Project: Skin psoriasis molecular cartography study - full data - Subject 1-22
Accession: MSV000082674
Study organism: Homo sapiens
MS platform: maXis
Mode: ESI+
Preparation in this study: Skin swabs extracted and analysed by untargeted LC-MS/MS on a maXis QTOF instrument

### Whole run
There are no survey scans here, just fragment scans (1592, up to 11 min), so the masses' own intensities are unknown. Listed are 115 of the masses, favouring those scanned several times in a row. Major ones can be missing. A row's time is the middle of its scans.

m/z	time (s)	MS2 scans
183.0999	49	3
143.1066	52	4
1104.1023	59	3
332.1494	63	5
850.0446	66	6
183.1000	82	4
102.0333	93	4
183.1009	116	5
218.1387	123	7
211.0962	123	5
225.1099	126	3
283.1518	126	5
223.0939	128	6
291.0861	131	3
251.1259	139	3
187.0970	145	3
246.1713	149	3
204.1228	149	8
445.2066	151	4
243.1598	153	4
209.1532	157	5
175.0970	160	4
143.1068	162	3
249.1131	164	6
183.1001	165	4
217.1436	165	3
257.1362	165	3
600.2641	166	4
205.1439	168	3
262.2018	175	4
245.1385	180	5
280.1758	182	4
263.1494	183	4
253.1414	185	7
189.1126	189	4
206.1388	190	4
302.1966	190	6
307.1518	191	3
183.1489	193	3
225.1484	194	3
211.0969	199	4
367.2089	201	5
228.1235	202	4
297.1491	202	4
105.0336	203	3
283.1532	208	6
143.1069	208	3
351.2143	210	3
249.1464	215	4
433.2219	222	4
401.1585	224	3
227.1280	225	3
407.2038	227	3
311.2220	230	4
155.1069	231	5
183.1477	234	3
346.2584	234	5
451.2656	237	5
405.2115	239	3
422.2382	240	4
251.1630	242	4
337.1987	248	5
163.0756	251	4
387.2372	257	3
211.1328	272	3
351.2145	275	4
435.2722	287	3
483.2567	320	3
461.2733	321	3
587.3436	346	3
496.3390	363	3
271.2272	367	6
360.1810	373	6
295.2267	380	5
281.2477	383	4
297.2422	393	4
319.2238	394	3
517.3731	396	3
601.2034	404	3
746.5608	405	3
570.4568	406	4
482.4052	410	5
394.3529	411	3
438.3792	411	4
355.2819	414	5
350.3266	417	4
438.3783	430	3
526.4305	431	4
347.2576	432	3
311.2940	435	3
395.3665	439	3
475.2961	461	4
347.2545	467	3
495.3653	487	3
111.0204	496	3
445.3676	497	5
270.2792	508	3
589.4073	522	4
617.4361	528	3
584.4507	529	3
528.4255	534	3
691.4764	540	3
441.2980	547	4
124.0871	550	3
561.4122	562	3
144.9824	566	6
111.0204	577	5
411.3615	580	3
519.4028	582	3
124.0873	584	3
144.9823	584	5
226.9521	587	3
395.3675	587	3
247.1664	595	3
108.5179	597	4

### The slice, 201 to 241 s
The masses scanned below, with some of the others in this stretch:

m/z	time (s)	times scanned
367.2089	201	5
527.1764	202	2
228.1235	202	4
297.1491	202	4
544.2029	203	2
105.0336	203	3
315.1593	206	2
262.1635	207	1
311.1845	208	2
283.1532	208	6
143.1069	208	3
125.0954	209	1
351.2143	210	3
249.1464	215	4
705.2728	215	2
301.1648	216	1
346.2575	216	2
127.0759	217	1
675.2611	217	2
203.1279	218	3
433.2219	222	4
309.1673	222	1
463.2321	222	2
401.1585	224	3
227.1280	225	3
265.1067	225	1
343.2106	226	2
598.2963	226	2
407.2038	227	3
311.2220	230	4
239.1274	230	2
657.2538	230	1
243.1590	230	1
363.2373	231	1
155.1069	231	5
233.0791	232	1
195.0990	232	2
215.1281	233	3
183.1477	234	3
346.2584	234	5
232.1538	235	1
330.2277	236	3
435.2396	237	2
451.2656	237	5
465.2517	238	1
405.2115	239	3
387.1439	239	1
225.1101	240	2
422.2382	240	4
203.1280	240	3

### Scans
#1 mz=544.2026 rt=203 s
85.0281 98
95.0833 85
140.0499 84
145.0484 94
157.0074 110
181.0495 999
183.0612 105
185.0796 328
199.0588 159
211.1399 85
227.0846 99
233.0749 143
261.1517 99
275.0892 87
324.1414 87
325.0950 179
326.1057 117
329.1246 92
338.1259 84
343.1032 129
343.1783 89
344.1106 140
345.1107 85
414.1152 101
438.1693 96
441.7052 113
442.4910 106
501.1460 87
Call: Ion C24H34NO13+, likely [M+NH4]+ of C24H30O13; structure open. Class: Tannins.
Peak formulas, by exact mass:
  344.1106 = C15H20O9+•
  343.1032 = C15H19O9+
  329.1246 = C15H21O8+
  326.1057 = C11H20NO10+
  275.0892 = C15H15O5+
  227.0846 = C18H11+
  199.0588 = C9H11O5+
  185.0796 = C9H13O4+
  181.0495 = C9H9O4+
  145.0484 = C6H9O4+
  85.0281 = C4H5O2+
Ranked candidates for C24H30O13 [M+NH4]+:
  COc1cc(OC)c(OC2OC(COC(=O)c3cc(OC)c(O)c(OC)c3)C(O)C(O)C2O)c(OC)c1 (in silico) 8%
  COc1cc(C(=O)OCC2OC(Oc3cc(OC)c(OC)c(OC)c3)C(O)C(O)C2O)cc(OC)c1O 7%
  COc1cc(C(=O)OCC2OC(Oc3c(OC)cc(CO)cc3OC)C(O)C(O)C2O)cc(OC)c1O (in silico) 4%
  other 81%

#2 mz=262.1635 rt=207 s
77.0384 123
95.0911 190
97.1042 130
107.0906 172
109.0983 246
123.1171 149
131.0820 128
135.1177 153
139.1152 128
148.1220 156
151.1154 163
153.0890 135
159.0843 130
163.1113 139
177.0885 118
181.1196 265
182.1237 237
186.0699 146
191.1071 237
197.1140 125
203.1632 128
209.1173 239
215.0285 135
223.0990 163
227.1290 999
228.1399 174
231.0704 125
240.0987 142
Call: Ion formula probably C12H24NO5+. A better scan would help confirm this. Much of the strong signal is not assigned to this ion.

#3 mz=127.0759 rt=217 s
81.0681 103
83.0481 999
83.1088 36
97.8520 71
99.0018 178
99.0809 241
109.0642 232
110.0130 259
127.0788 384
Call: Ion formula probably C7H11O2+. Possibly formed in the source.
Peak formulas, by exact mass:
  109.0642 = C7H9O+
  99.0809 = C6H11O+
  83.0481 = C5H7O+

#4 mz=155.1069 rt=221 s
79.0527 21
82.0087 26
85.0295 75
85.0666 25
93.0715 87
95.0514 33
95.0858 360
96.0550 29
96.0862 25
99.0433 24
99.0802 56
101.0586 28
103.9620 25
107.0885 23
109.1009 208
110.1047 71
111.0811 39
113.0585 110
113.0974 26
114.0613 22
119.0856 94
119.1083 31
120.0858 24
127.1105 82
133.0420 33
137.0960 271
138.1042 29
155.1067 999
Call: Composition C9H15O2+; not identified further.
Peak formulas, by exact mass:
  155.1067 = C9H15O2+ precursor
  137.0960 = C9H13O+
  127.1105 = C8H15O+
  119.0856 = C9H11+
  113.0585 = C6H9O2+
  111.0811 = C7H11O+
  109.1009 = C8H13+
  101.0586 = C5H9O2+
  99.0802 = C6H11O+
  99.0433 = C5H7O2+
  95.0858 = C7H11+
  85.0295 = C4H5O2+

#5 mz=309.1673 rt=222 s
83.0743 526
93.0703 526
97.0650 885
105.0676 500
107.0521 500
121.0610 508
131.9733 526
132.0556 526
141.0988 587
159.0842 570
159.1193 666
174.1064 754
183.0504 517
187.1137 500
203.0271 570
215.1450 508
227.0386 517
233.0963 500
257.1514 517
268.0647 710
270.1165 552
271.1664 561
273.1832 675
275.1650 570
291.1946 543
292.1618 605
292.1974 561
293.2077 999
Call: Ion formula probably C17H25O5+. A better scan would help confirm this. Much of the strong signal is not assigned to this ion.

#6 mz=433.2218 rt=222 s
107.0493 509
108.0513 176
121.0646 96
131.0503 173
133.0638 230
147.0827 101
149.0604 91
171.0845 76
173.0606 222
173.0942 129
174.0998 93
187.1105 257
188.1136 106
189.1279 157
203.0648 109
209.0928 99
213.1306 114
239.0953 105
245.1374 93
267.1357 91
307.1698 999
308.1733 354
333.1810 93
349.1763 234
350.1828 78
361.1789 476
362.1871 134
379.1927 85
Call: Ion C24H33O7+, likely [M+H]+ of C24H32O7; structure open.
Peak formulas, by exact mass:
  379.1927 = C24H27O4+
  362.1871 = C24H26O3+•
  361.1789 = C24H25O3+
  307.1698 = C21H23O2+
  267.1357 = C18H19O2+
  245.1374 = C12H21O5+
  189.1279 = C13H17O+
  187.1105 = C13H15O+
  173.0606 = C11H9O2+
  149.0604 = C9H9O2+
  133.0638 = C9H9O+
  131.0503 = C9H7O+
  121.0646 = C8H9O+
  107.0493 = C7H7O+

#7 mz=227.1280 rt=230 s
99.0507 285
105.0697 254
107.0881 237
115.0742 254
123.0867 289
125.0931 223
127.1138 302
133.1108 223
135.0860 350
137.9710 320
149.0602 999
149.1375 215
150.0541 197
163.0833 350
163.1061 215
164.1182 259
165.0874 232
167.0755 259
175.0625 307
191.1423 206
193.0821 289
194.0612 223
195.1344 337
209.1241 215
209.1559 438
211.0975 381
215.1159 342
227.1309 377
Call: Ion formula probably C12H19O4+. Much of the strong signal is not assigned to this ion.

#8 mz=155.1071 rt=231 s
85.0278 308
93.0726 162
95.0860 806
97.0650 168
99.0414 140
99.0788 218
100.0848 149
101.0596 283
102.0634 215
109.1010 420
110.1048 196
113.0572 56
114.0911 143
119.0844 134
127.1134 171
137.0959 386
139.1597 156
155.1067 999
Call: Ion C9H15O2+, likely [M+H]+ of C9H14O2; structure open. Class: Lactones.
Peak formulas, by exact mass:
  155.1067 = C9H15O2+ precursor
  137.0959 = C9H13O+
  119.0844 = C9H11+
  109.1010 = C8H13+
  101.0596 = C5H9O2+
  97.0650 = C6H9O+
  95.0860 = C7H11+
  85.0278 = C4H5O2+
Ranked candidates for C9H14O2 [M+H]+:
  Octahydrocoumarin, trans-(-)-, O=C1CCC2CCCCC2O1 17%
  5-pent-1-enyloxolan-2-one, CCCC=CC1CCC(=O)O1 17%
  5-(3-methylbut-1-enyl)oxolan-2-one, CC(C)C=CC1CCC(=O)O1 5%
  5-(2,2-dimethylcyclopropyl)oxolan-2-one, CC1(C)CC1C1CCC(=O)O1 3%
  other 58%

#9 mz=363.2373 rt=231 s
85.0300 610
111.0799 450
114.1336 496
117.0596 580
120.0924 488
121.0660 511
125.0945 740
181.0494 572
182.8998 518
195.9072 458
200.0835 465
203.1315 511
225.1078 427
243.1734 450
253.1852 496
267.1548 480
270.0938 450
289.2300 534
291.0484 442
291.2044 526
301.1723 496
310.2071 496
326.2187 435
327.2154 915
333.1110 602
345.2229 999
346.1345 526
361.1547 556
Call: Ion formula probably C18H35O7+. This ion alone may not settle the call. Much of the strong signal is not assigned to this ion.

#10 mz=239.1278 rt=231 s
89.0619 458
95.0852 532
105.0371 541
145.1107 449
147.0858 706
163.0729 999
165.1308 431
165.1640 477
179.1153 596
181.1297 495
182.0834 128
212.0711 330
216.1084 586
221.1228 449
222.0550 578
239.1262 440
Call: Ion formula probably C13H19O4+. A better scan would help confirm this. Much of the strong signal is not assigned to this ion.

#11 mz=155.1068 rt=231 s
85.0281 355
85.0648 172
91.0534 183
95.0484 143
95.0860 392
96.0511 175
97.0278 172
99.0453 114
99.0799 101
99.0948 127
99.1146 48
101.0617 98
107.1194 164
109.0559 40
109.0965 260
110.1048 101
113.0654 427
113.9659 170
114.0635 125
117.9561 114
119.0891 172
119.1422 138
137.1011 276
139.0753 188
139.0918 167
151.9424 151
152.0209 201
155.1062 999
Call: Ion formula probably C9H15O2+.

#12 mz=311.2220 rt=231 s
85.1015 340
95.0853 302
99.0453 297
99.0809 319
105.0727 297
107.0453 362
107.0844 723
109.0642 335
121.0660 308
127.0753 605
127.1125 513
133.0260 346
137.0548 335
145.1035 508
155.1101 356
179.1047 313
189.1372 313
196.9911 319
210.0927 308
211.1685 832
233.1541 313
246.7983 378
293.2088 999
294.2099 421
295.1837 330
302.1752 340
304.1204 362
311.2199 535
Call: Ion C18H31O4+, likely [M+H]+ of C18H30O4; structure open.

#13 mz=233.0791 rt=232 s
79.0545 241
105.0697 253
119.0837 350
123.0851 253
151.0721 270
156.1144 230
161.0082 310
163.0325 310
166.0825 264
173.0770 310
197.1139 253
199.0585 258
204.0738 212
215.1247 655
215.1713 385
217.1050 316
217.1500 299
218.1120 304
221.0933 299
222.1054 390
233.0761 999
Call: Ion formula probably C11H14NaO4+. The call may need more than this one scan. Much of the strong signal is not assigned to this ion.

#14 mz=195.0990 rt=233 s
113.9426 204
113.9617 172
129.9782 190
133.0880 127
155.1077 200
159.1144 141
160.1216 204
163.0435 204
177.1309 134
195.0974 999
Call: Ion formula probably C9H16NaO3+. A better scan would help confirm this.

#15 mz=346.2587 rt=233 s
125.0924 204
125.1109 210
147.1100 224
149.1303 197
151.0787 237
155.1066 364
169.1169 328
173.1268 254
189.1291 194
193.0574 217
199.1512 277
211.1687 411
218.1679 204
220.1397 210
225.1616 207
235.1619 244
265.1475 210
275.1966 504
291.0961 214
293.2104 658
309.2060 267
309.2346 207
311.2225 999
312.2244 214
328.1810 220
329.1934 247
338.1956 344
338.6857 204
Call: Ion formula probably C18H36NO5+. Much of the strong signal is not assigned to this ion.

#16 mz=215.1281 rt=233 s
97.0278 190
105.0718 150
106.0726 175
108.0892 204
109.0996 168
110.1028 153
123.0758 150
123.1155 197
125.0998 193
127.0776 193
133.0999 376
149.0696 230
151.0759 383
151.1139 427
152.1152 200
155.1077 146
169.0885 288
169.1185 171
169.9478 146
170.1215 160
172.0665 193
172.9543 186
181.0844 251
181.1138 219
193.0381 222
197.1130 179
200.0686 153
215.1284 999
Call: Ion C11H19O4+, likely [M+H]+ of C11H18O4; structure open. Much of the strong signal is not assigned to this ion.

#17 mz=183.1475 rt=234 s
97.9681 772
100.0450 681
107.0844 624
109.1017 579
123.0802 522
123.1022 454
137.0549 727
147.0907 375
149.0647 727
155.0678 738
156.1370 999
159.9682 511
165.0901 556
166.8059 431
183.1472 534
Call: Composition C10H19N2O+; not identified further. A better scan would help confirm this. Much of the strong signal is not assigned to this ion.

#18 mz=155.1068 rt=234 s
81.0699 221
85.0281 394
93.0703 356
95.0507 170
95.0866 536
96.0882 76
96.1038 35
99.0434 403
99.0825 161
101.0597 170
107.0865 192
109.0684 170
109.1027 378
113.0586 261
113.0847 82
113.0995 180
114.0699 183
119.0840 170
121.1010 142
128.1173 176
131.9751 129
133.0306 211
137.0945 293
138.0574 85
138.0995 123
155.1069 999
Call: Composition C9H15O2+; not identified further. A better scan would help confirm this.

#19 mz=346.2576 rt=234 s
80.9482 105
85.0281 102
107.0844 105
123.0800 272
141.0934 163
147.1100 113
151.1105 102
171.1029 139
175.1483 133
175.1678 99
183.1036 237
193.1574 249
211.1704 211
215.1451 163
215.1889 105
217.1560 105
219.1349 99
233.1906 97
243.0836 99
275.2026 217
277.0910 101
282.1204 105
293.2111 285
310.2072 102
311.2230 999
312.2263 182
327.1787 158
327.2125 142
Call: Ion formula probably C18H36NO5+.
Peak formulas, by exact mass:
  311.2230 = C18H31O4+
  293.2111 = C18H29O3+
  233.1906 = C16H25O+
  211.1704 = C13H23O2+
  175.1678 = C10H23O2+
  175.1483 = C13H19+
  171.1029 = C12H13N+•
  151.1105 = C10H15O+
  123.0800 = C8H11O+
  107.0844 = C8H11+
  85.0281 = C4H5O2+

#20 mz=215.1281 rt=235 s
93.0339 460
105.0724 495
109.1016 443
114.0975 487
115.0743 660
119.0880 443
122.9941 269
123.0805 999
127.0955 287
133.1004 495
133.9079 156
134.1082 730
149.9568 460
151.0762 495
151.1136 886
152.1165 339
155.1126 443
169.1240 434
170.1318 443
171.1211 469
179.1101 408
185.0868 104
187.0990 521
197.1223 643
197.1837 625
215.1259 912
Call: Ion formula probably C11H19O4+.

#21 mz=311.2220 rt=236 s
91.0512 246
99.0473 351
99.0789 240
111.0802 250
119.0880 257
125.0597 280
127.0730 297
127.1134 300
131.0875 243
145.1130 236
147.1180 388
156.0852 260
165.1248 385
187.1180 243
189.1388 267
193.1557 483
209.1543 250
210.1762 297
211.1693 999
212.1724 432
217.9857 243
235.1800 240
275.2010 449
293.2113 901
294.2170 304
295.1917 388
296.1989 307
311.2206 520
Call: Ion C18H31O4+, likely [M+H]+ of C18H30O4; structure open. Much of the strong signal is not assigned to this ion.

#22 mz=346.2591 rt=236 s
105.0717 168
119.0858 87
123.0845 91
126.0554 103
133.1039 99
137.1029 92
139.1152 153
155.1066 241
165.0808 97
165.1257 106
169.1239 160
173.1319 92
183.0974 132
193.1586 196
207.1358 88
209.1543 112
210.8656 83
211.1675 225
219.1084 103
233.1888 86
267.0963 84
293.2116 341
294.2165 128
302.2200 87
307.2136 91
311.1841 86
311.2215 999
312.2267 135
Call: Ion formula probably C18H36NO5+.
Peak formulas, by exact mass:
  311.2215 = C18H31O4+
  293.2116 = C18H29O3+
  233.1888 = C16H25O+
  211.1675 = C13H23O2+
  173.1319 = C13H17+
  155.1066 = C9H15O2+
  126.0554 = C6H8NO2+
  119.0858 = C9H11+

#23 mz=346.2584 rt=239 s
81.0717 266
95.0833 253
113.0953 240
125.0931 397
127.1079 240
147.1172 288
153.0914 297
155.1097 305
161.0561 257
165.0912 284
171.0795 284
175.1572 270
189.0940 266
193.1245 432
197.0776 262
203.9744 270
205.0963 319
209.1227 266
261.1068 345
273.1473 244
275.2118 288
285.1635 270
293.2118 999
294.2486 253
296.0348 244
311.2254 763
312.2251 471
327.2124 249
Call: Ion formula probably C18H36NO5+. Much of the strong signal is not assigned to this ion.

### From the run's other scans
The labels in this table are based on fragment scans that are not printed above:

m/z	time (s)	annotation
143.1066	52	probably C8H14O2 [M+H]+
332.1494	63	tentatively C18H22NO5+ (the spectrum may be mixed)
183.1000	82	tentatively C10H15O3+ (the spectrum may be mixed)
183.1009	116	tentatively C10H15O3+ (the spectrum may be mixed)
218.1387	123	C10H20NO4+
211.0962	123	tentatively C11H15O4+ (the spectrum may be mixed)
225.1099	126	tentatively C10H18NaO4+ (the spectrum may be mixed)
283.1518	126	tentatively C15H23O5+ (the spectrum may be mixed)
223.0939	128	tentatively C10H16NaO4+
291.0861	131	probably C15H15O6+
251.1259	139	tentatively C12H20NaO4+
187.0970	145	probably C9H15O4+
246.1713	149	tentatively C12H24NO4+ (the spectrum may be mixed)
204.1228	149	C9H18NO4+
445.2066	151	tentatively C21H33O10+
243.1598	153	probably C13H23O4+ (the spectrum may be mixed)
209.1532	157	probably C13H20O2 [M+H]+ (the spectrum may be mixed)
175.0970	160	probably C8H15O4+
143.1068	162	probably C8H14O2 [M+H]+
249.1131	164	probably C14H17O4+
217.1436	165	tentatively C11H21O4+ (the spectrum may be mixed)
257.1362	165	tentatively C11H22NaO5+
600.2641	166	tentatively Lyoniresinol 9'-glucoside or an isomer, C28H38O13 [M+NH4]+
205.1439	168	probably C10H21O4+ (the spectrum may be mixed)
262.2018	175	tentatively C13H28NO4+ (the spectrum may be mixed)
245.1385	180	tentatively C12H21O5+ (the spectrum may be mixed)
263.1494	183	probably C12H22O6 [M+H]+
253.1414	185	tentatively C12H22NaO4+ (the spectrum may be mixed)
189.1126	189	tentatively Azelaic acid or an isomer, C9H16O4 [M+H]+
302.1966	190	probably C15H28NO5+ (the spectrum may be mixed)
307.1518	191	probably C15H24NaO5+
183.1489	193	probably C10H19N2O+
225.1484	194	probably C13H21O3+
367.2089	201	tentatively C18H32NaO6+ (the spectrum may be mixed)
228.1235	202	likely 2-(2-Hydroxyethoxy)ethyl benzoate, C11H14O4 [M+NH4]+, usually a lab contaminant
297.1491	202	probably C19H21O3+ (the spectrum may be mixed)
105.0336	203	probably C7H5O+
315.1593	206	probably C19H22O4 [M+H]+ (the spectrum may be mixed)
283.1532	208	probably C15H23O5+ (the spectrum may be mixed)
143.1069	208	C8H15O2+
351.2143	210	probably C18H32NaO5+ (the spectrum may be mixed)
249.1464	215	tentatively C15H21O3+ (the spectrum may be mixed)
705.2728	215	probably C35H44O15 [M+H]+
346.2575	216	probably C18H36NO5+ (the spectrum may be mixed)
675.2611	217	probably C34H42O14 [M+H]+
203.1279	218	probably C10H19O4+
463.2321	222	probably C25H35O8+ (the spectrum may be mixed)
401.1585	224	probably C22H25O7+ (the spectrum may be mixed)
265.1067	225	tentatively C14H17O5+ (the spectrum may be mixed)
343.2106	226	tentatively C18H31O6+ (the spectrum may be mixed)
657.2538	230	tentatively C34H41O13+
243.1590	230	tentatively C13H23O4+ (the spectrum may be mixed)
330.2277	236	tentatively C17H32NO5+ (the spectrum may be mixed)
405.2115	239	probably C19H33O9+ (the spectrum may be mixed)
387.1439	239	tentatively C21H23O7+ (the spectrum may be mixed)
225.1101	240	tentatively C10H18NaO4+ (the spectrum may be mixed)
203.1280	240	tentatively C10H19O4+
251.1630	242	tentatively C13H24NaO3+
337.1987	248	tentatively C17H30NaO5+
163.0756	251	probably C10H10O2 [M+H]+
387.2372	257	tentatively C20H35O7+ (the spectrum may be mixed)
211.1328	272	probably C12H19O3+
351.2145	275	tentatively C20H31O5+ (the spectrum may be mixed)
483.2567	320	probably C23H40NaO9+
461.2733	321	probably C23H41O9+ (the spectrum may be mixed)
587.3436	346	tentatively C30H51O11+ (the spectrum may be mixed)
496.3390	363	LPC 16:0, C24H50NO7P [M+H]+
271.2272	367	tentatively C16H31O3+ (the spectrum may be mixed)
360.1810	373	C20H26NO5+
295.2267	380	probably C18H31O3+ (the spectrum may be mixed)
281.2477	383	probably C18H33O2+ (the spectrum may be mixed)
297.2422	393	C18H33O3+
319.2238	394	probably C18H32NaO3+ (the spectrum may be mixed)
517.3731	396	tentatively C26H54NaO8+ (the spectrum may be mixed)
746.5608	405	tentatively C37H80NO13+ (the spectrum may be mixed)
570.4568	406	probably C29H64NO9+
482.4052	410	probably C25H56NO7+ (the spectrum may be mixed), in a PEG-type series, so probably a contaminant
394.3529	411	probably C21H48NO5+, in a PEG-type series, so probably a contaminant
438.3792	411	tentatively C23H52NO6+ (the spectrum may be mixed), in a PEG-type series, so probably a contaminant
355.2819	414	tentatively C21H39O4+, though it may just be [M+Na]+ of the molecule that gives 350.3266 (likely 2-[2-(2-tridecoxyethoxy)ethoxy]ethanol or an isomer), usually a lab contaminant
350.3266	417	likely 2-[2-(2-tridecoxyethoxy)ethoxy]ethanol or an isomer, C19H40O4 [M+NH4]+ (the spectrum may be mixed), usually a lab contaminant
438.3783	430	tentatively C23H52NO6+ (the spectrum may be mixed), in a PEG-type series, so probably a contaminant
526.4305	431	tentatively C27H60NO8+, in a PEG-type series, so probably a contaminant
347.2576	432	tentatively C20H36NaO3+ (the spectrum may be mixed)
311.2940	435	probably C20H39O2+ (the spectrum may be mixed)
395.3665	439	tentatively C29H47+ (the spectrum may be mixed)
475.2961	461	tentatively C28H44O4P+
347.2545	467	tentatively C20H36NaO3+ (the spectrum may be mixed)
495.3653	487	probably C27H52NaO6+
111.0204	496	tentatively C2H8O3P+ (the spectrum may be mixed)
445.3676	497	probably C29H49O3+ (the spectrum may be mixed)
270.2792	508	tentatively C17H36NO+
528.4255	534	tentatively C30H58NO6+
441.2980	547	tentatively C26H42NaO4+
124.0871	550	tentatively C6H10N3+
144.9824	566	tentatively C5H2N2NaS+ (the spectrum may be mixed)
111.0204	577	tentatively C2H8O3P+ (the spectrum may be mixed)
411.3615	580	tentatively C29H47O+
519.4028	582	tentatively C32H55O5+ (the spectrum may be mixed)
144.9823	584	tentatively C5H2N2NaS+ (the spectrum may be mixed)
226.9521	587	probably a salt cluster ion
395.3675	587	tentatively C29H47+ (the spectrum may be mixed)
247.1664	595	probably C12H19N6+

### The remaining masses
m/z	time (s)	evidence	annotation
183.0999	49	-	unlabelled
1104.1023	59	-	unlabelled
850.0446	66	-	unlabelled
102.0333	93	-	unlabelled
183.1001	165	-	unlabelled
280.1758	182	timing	probably [M+NH4]+ of the molecule that gives 263.1494 (C12H22O6)
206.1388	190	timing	probably [M+NH4]+ of the molecule that gives 189.1126 (tentatively Azelaic acid or an isomer)
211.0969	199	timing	probably [M+H]+ of the molecule that gives 228.1235 (likely 2-(2-Hydroxyethoxy)ethyl benzoate), usually a lab contaminant
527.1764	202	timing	probably [M+H]+ of the molecule that gives 544.2029 (C24H30O13)
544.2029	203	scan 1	probably C24H30O13 [M+NH4]+
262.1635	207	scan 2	tentatively C12H24NO5+ (the spectrum may be mixed)
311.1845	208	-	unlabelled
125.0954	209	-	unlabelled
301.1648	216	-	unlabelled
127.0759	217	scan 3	tentatively C7H11O2+
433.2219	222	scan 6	probably C24H32O7 [M+H]+
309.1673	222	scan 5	tentatively C17H25O5+ (the spectrum may be mixed)
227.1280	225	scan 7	tentatively C12H19O4+ (the spectrum may be mixed)
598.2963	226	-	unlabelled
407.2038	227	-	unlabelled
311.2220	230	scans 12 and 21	probably C18H30O4 [M+H]+
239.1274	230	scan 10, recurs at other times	tentatively C13H19O4+ (the spectrum may be mixed) (perhaps background, or a peak's tail)
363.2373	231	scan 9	tentatively C18H35O7+ (the spectrum may be mixed)
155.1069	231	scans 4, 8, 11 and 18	probably C9H14O2 [M+H]+
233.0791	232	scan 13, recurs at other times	tentatively C11H14NaO4+ (the spectrum may be mixed) (perhaps background, or a peak's tail)
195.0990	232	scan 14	tentatively C9H16NaO3+
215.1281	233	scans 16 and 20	probably C11H18O4 [M+H]+ (the spectrum may be mixed)
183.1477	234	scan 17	probably C10H19N2O+ (the spectrum may be mixed)
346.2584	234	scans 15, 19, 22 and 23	tentatively C18H36NO5+ (the spectrum may be mixed)
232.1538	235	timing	probably [M+NH4]+ of the molecule that gives 215.1281 (C11H18O4)
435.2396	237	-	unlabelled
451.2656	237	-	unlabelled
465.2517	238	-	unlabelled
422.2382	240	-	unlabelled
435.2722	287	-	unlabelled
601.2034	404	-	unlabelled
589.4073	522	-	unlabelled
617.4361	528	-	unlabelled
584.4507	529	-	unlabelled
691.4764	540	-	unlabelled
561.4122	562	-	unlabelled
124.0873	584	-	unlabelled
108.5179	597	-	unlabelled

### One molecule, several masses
- At 183 s, 2 masses probably come from one molecule, C12H22O6: 263.1494 [M+H]+ and 280.1758 [M+NH4]+.
- At 189 s, 2 masses probably come from one molecule, tentatively Azelaic acid or an isomer (C9H16O4): 189.1126 [M+H]+ and 206.1388 [M+NH4]+.
- At 202 s, 2 masses probably come from one molecule, likely 2-(2-Hydroxyethoxy)ethyl benzoate (C11H14O4), usually a lab contaminant: 228.1235 [M+NH4]+ and 211.0969 [M+H]+.
- At 203 s, 2 masses probably come from one molecule, C24H30O13: 544.2029 [M+NH4]+ and 527.1764 [M+H]+.
- At 233 s, 2 masses probably come from one molecule, C11H18O4: 215.1281 [M+H]+ and 232.1538 [M+NH4]+.